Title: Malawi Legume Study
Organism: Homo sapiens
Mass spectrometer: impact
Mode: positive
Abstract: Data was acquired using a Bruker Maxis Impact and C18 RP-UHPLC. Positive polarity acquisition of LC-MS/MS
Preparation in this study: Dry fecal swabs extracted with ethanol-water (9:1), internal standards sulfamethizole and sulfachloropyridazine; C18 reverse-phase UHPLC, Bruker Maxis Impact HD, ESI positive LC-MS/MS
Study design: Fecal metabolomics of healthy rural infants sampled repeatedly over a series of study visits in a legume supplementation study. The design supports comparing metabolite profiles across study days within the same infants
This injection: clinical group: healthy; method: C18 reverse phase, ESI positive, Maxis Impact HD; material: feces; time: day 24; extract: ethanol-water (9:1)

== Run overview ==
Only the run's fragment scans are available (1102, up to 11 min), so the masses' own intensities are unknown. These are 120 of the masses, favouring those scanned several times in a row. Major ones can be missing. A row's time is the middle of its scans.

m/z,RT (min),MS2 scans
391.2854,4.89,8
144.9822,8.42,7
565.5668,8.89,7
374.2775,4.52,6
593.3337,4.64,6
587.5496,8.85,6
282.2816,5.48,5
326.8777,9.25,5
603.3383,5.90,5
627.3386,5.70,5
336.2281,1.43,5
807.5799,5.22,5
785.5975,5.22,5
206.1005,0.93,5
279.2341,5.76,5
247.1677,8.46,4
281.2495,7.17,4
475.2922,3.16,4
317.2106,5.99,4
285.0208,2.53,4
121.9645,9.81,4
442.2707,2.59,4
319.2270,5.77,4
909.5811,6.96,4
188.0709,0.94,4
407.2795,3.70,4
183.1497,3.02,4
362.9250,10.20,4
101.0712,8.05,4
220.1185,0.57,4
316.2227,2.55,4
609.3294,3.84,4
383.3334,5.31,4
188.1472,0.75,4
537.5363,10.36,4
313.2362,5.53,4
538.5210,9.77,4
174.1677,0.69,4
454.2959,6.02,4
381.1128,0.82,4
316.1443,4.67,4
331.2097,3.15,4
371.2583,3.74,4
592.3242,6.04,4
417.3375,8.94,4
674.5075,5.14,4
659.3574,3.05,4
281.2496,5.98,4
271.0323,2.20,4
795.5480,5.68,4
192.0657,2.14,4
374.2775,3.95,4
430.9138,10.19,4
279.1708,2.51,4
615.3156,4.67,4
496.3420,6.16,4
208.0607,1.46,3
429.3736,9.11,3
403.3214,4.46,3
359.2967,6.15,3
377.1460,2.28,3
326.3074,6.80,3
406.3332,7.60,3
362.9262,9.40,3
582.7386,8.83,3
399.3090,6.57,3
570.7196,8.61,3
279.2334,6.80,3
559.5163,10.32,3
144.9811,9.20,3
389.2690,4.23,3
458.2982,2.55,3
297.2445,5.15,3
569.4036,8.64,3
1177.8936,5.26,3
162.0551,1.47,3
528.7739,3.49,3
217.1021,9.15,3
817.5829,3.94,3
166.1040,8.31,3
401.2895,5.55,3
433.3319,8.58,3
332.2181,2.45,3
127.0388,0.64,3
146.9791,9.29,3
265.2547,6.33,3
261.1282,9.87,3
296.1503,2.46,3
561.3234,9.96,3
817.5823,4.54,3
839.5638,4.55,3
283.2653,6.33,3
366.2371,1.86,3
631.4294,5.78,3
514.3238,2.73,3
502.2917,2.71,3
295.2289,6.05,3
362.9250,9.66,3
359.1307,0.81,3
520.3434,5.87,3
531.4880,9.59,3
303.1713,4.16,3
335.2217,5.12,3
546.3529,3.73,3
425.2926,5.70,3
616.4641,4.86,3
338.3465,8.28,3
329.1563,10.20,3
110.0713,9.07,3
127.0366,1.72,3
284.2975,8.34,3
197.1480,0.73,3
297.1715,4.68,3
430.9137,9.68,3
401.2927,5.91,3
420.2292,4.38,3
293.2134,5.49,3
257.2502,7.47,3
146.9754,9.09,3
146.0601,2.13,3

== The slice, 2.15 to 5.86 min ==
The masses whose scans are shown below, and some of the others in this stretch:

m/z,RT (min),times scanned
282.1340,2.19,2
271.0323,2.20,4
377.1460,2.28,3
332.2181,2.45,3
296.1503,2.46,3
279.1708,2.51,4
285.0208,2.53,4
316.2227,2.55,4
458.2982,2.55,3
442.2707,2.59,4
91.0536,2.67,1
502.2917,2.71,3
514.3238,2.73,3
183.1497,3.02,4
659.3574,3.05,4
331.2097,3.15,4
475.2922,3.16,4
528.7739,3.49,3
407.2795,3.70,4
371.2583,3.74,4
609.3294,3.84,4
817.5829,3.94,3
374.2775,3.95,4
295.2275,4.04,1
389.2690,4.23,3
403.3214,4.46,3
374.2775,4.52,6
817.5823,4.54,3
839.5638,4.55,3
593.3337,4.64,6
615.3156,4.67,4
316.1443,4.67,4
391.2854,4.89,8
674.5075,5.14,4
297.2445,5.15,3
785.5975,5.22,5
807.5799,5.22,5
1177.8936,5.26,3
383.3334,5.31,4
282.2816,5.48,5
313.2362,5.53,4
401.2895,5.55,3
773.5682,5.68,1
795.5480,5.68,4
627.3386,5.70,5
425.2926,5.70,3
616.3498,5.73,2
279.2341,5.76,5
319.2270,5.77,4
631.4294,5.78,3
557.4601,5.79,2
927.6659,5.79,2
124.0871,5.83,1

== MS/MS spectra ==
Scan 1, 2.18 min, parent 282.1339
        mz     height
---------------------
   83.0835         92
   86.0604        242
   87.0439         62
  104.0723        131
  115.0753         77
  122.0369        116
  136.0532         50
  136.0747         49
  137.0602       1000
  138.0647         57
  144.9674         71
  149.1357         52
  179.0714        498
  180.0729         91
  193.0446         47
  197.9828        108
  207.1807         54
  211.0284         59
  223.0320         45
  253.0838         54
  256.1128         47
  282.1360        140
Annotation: C14H20NO5+; most likely C14H19NO5 as [M+H]+. No structure assigned.
Chance of each structure for C14H19NO5 [M+H]+:
48% COc1cc(CCC(=O)NCCCC(=O)O)ccc1O
52% none of these
Peak formulas, by exact mass:
86.0604 C4H8NO+
87.0439 C4H7O2+
104.0723 C4H10NO2+
115.0753 C6H11O2+
136.0747 C8H10NO+
137.0602 C8H9O2+
179.0714 C10H11O3+
282.1360 C14H20NO5+ (precursor)

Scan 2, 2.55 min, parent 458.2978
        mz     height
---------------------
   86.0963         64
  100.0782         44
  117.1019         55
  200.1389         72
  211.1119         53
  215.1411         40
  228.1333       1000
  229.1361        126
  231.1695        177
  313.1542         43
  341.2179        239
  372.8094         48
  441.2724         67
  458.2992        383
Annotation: C21H40N5O6+; most likely C21H39N5O6 as [M+H]+. No structure assigned.
Peak formulas, by exact mass:
86.0963 C5H12N+
117.1019 C5H13N2O+
200.1389 C9H18N3O2+
211.1119 C15H15O+
228.1333 C10H18N3O3+
231.1695 C11H23N2O3+
313.1542 C13H21N4O5+
341.2179 C16H29N4O4+
441.2724 C21H37N4O6+
458.2992 C21H40N5O6+ (precursor)

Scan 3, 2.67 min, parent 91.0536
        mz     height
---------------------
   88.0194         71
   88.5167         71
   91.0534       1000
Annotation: Best ion formula, uncertain: C7H7+. Possibly formed in the source.

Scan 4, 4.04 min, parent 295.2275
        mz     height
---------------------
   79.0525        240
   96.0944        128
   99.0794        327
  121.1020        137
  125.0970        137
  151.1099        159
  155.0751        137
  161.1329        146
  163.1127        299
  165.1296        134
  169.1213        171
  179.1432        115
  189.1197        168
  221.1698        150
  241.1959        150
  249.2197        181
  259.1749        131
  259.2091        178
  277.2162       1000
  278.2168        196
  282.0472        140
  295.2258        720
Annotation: Ion formula C18H31O3+; adduct and structure open.
Chance of each structure for C18H30O3 [M+H]+:
11% 8-(5-hexylfuran-2-yl)octanoic acid, CCCCCCc1ccc(CCCCCCCC(=O)O)o1
6% 5-pentyl-2-furannonanoic acid, CCCCCc1ccc(CCCCCCCCC(=O)O)o1
4% 8-[(1R,5R)-4-oxo-5-pentylcyclopent-2-en-1-yl]octanoic acid, CCCCCC1C(=O)C=CC1CCCCCCCC(=O)O
79% none of these
Peak formulas, by exact mass:
79.0525 C6H7+
99.0794 C6H11O+
121.1020 C9H13+
125.0970 C8H13O+
151.1099 C10H15O+
161.1329 C12H17+
163.1127 C11H15O+
169.1213 C10H17O2+
179.1432 C12H19O+
241.1959 C18H25+
249.2197 C17H29O+
277.2162 C18H29O2+
295.2258 C18H31O3+ (precursor)

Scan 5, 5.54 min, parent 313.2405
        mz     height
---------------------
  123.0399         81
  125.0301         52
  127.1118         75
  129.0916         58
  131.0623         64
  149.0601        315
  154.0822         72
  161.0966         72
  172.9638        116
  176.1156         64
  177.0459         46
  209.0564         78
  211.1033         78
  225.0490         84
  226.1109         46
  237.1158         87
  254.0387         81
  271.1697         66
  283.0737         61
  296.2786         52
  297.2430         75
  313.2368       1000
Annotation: Best ion formula, uncertain: C18H33O4+. This scan alone may not settle the call.

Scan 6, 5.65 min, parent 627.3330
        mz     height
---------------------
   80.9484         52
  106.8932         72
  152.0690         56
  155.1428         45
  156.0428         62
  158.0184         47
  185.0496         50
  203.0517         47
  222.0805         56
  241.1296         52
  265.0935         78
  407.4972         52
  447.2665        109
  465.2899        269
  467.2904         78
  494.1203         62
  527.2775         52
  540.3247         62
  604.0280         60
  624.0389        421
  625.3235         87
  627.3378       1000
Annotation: Ion formula C30H52NaO12+; adduct and structure open. This scan alone may not settle the call.

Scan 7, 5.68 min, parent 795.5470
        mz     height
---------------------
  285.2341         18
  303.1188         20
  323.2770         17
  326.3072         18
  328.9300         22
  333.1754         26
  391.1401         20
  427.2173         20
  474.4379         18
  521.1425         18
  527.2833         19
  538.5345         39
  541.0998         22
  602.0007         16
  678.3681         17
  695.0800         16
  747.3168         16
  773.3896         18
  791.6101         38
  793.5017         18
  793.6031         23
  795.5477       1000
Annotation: Ion formula C39H80NaO14+; adduct and structure open. Another ion of the same compound would help confirm this.

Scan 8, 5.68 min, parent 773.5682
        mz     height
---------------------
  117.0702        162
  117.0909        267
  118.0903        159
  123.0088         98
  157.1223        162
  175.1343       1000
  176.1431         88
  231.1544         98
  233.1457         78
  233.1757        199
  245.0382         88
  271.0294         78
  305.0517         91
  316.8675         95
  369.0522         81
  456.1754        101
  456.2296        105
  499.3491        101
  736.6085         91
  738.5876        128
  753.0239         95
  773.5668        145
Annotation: Tentatively CC(O)COC(C)COC(C)COC(C)COC(C)COC(C)COC(C)COC(C)COC(C)COC(C)COC(C)COC(C)COC(C)CO (C39H80O14, [M+H]+). This scan alone may not settle the call.
Chance of each structure for C39H80O14 [M+H]+:
65% CC(O)COC(C)COC(C)COC(C)COC(C)COC(C)COC(C)COC(C)COC(C)COC(C)COC(C)COC(C)COC(C)CO
35% none of these
Peak formulas, by exact mass:
117.0702 C9H9+
117.0909 C6H13O2+
157.1223 C9H17O2+
175.1343 C9H19O3+
233.1757 C12H25O4+
271.0294 C7H11O11+
499.3491 C24H51O10+
773.5668 C39H81O14+ (precursor)

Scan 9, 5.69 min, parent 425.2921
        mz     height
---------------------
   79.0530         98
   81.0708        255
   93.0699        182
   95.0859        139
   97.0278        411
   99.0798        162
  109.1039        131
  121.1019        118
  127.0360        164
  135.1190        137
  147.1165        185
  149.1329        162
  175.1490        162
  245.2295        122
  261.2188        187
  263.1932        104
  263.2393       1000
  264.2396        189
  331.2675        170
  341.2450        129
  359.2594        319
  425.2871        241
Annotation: Ion formula C24H41O6+; adduct and structure open.
Peak formulas, by exact mass:
79.0530 C6H7+
81.0708 C6H9+
93.0699 C7H9+
95.0859 C7H11+
97.0278 C5H5O2+
99.0798 C6H11O+
121.1019 C9H13+
147.1165 C11H15+
149.1329 C11H17+
175.1490 C13H19+
261.2188 C18H29O+
263.2393 C18H31O+
341.2450 C23H33O2+
359.2594 C23H35O3+
425.2871 C24H41O6+ (precursor)

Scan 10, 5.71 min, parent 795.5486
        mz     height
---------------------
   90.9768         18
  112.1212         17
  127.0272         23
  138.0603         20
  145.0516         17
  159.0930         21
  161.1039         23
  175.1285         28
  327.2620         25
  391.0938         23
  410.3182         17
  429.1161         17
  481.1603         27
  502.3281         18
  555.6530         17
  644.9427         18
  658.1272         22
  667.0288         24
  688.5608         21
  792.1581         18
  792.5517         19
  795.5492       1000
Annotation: Appears at about the same time as scan 8, and together they fit one molecule, C39H80O14, as [M+H]+ there and [M+Na]+ here. That would make the ion C39H80NaO14+.

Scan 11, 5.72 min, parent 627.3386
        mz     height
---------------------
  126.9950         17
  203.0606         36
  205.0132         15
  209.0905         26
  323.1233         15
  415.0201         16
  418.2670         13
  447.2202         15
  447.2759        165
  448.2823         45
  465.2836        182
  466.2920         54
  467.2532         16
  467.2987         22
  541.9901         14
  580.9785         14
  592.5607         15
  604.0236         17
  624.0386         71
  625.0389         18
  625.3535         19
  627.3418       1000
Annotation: C30H52NaO12+; most likely C30H52O12 as [M+Na]+. No structure assigned. This scan alone may not settle the call.
Chance of each structure for C30H52O12 [M+Na]+:
14% CCCCCC=CCC=CCCCCCCCC(=O)OCC1(OC2OC(CO)C(O)C(O)C2O)OC(CO)C(O)C1O
7% CCCCCC=CCC=CCCCCCCCC(=O)OC1C(O)C(CO)OC1(CO)OC1OC(CO)C(O)C(O)C1O
7% CCCCCC=CCC=CCCCCCCCC(=O)OCC1OC(OC2(CO)OC(CO)C(O)C2O)C(O)C(O)C1O
3% CCCCCC=CCC=CCCCCCCCC(=O)C1(O)C(O)C(CO)OC(OC2(CO)OC(CO)C(O)C2O)C1O
69% none of these
Peak formulas, by exact mass:
447.2759 C24H40NaO6+
465.2836 C24H42NaO7+
467.2532 C21H39O11+
627.3418 C30H52NaO12+ (precursor)

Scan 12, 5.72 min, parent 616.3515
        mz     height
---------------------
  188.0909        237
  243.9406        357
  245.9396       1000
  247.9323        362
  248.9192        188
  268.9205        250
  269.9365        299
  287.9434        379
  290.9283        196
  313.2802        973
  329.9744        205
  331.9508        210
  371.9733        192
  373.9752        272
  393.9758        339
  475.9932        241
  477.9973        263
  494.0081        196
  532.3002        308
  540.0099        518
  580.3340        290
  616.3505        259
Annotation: Best ion formula, uncertain: C27H55NO12P+. This scan alone may not settle the call.

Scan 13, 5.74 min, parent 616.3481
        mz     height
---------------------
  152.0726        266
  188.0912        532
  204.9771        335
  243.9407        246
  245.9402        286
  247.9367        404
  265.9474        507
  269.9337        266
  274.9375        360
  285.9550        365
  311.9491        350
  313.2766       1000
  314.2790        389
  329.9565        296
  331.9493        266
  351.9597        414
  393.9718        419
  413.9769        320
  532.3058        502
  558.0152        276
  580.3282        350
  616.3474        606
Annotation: Best ion formula, uncertain: C27H55NO12P+. This scan alone may not settle the call.

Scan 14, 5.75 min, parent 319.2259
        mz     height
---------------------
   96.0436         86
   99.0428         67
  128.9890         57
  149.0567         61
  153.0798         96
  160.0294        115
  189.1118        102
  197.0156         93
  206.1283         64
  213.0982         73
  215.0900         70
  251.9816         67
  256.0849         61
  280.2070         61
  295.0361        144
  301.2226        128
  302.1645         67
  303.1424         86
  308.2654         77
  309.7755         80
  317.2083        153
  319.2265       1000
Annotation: Best ion formula, uncertain: C20H31O3+. This scan alone may not settle the call.

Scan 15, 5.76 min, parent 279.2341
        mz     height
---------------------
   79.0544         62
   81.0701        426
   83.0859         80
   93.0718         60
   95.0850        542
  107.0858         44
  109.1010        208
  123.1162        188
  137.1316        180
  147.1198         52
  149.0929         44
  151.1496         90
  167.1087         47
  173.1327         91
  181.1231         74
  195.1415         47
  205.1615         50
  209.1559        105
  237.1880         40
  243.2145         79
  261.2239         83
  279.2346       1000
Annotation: Likely the lipid FA 18:3 (C18H30O2, [M+H]+).
Peak formulas, by exact mass:
79.0544 C6H7+
81.0701 C6H9+
83.0859 C6H11+
93.0718 C7H9+
95.0850 C7H11+
107.0858 C8H11+
109.1010 C8H13+
123.1162 C9H15+
137.1316 C10H17+
151.1496 C11H19+
167.1087 C10H15O2+
181.1231 C11H17O2+
209.1559 C13H21O2+
261.2239 C18H29O+
279.2346 C18H31O2+ (precursor)

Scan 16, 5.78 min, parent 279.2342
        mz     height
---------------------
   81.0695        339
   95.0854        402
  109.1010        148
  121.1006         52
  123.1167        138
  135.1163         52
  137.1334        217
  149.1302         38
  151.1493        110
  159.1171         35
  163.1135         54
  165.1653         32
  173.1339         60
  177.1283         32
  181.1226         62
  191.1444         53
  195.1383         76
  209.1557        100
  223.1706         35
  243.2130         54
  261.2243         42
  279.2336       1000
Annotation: Likely the lipid FA 18:3 (C18H30O2, [M+H]+).
Peak formulas, by exact mass:
81.0695 C6H9+
95.0854 C7H11+
109.1010 C8H13+
121.1006 C9H13+
123.1167 C9H15+
135.1163 C10H15+
137.1334 C10H17+
151.1493 C11H19+
163.1135 C11H15O+
165.1653 C12H21+
177.1283 C12H17O+
181.1226 C11H17O2+
191.1444 C13H19O+
195.1383 C12H19O2+
209.1557 C13H21O2+
223.1706 C14H23O2+
243.2130 C18H27+
261.2243 C18H29O+
279.2336 C18H31O2+ (precursor)

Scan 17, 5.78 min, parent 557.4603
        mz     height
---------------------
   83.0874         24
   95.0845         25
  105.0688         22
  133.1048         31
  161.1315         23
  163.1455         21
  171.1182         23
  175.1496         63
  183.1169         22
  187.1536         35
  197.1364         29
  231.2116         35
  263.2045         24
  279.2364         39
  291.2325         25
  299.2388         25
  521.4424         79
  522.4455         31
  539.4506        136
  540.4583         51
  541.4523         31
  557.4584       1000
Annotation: Comes out with scan 15, and together they fit one molecule, C18H30O2, as [M+H]+ there and [2M+H]+ here. That would make the ion C36H61O4+.
Peak formulas, by exact mass:
83.0874 C6H11+
95.0845 C7H11+
105.0688 C8H9+
161.1315 C12H17+
171.1182 C13H15+
175.1496 C13H19+
183.1169 C14H15+
231.2116 C17H27+
291.2325 C19H31O2+
299.2388 C21H31O+
539.4506 C36H59O3+
557.4584 C36H61O4+ (precursor)

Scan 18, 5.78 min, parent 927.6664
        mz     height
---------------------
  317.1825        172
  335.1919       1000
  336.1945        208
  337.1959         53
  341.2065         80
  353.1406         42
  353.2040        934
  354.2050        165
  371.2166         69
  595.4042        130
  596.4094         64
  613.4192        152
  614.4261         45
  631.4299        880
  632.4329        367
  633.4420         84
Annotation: Best ion formula, uncertain: C54H91N2O10+. Another ion of the same compound would help confirm this.
Peak formulas, by exact mass:
341.2065 C17H29N2O5+
371.2166 C18H31N2O6+
613.4192 C36H57N2O6+
614.4261 C33H60NO9+
631.4299 C36H59N2O7+

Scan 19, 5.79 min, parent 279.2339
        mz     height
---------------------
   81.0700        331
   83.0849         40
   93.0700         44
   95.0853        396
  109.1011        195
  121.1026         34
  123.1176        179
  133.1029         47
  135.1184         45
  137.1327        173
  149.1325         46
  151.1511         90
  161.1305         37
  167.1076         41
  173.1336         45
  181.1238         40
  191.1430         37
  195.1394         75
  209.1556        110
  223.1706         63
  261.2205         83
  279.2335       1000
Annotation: Likely the lipid FA 18:3 (C18H30O2, [M+H]+).
Peak formulas, by exact mass:
81.0700 C6H9+
83.0849 C6H11+
93.0700 C7H9+
95.0853 C7H11+
109.1011 C8H13+
121.1026 C9H13+
123.1176 C9H15+
133.1029 C10H13+
135.1184 C10H15+
137.1327 C10H17+
149.1325 C11H17+
167.1076 C10H15O2+
181.1238 C11H17O2+
191.1430 C13H19O+
195.1394 C12H19O2+
209.1556 C13H21O2+
223.1706 C14H23O2+
261.2205 C18H29O+
279.2335 C18H31O2+ (precursor)

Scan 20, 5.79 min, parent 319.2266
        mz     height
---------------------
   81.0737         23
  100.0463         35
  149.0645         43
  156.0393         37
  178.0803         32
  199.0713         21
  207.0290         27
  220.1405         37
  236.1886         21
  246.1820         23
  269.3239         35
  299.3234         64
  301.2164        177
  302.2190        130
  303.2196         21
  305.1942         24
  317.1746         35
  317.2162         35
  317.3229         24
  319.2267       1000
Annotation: Best ion formula, uncertain: C18H32NaO3+. Another ion of the same compound would help confirm this.

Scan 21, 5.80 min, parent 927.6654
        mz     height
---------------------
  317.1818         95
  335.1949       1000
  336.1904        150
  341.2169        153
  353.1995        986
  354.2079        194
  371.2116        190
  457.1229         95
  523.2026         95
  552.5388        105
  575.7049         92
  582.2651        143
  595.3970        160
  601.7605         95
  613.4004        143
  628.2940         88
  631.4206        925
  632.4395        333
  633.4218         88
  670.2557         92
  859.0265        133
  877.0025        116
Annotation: Best ion formula, uncertain: C54H91N2O10+. Another ion of the same compound would help confirm this.
Peak formulas, by exact mass:
335.1949 C18H27N2O4+
341.2169 C15H33O8+
354.2079 C22H28NO3+
371.2116 C25H27N2O+
552.5388 C35H70NO3+
632.4395 C33H62NO10+

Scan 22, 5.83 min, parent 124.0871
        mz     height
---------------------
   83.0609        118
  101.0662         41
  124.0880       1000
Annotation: Ion formula C6H10N3+; adduct and structure open. This scan alone may not settle the call.
Peak formulas, by exact mass:
83.0609 C4H7N2+
124.0880 C6H10N3+ (precursor)

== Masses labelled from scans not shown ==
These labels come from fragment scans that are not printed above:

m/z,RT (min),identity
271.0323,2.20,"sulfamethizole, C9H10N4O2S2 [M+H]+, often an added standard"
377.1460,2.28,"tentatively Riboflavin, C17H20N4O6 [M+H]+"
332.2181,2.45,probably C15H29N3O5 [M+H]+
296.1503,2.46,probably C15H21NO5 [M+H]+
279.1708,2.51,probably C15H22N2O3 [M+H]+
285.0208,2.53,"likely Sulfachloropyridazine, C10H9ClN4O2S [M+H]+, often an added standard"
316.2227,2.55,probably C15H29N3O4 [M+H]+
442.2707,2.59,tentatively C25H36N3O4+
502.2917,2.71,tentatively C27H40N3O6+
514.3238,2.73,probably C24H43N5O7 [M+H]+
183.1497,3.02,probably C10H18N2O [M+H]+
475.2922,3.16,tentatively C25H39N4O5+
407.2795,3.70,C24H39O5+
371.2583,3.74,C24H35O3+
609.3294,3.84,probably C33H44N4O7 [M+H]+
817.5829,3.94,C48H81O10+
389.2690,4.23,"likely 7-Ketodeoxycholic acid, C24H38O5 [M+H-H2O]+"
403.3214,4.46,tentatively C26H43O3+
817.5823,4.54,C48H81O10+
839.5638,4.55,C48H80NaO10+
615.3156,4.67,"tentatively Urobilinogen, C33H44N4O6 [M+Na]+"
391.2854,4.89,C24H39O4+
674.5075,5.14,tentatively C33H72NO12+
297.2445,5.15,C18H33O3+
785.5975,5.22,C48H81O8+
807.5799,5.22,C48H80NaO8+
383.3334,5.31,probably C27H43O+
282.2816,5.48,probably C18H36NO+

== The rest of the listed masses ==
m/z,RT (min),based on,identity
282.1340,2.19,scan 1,probably C14H19NO5 [M+H]+
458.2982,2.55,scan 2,probably C21H39N5O6 [M+H]+
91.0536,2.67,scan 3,tentatively C7H7+
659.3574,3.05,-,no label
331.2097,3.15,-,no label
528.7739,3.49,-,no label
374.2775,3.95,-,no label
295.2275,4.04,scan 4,C18H31O3+
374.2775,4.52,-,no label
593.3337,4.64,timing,probably [M+H]+ of the molecule that gives 615.3156 (tentatively Urobilinogen)
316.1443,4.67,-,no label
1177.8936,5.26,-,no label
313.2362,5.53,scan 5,tentatively C18H33O4+
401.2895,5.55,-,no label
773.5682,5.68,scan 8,"tentatively CC(O)COC(C)COC(C)COC(C)COC(C)COC(C)COC(C)COC(C)COC(C)COC(C)COC(C)COC(C)COC(C)CO, C39H80O14 [M+H]+, usually a lab contaminant"
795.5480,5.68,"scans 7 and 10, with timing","probably [M+Na]+ of the molecule that gives 773.5682 (C39H80O14), usually a lab contaminant"
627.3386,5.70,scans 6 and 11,probably C30H52O12 [M+Na]+
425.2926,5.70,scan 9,C24H41O6+
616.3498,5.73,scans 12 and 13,tentatively C27H55NO12P+
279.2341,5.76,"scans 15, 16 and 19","likely FA 18:3, C18H30O2 [M+H]+"
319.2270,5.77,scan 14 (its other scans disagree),tentatively C20H31O3+
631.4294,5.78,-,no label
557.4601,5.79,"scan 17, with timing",probably [2M+H]+ of the molecule that gives 279.2341 (likely FA 18:3)
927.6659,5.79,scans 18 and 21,tentatively C54H91N2O10+
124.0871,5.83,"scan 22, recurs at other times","probably C6H10N3+ (perhaps background, or a peak's tail)"

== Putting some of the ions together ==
- At 4.67 min, 2 masses probably come from one molecule, tentatively Urobilinogen (C33H44N4O6): 615.3156 [M+Na]+ and 593.3337 [M+H]+.
- At 5.68 min, 2 masses probably come from one molecule, tentatively CC(O)COC(C)COC(C)COC(C)COC(C)COC(C)COC(C)COC(C)COC(C)COC(C)COC(C)COC(C)COC(C)CO (C39H80O14), usually a lab contaminant: 773.5682 [M+H]+ and 795.5480 [M+Na]+.
- At 5.76 min, 2 masses probably come from one molecule, likely FA 18:3 (C18H30O2): 279.2341 [M+H]+ and 557.4601 [2M+H]+.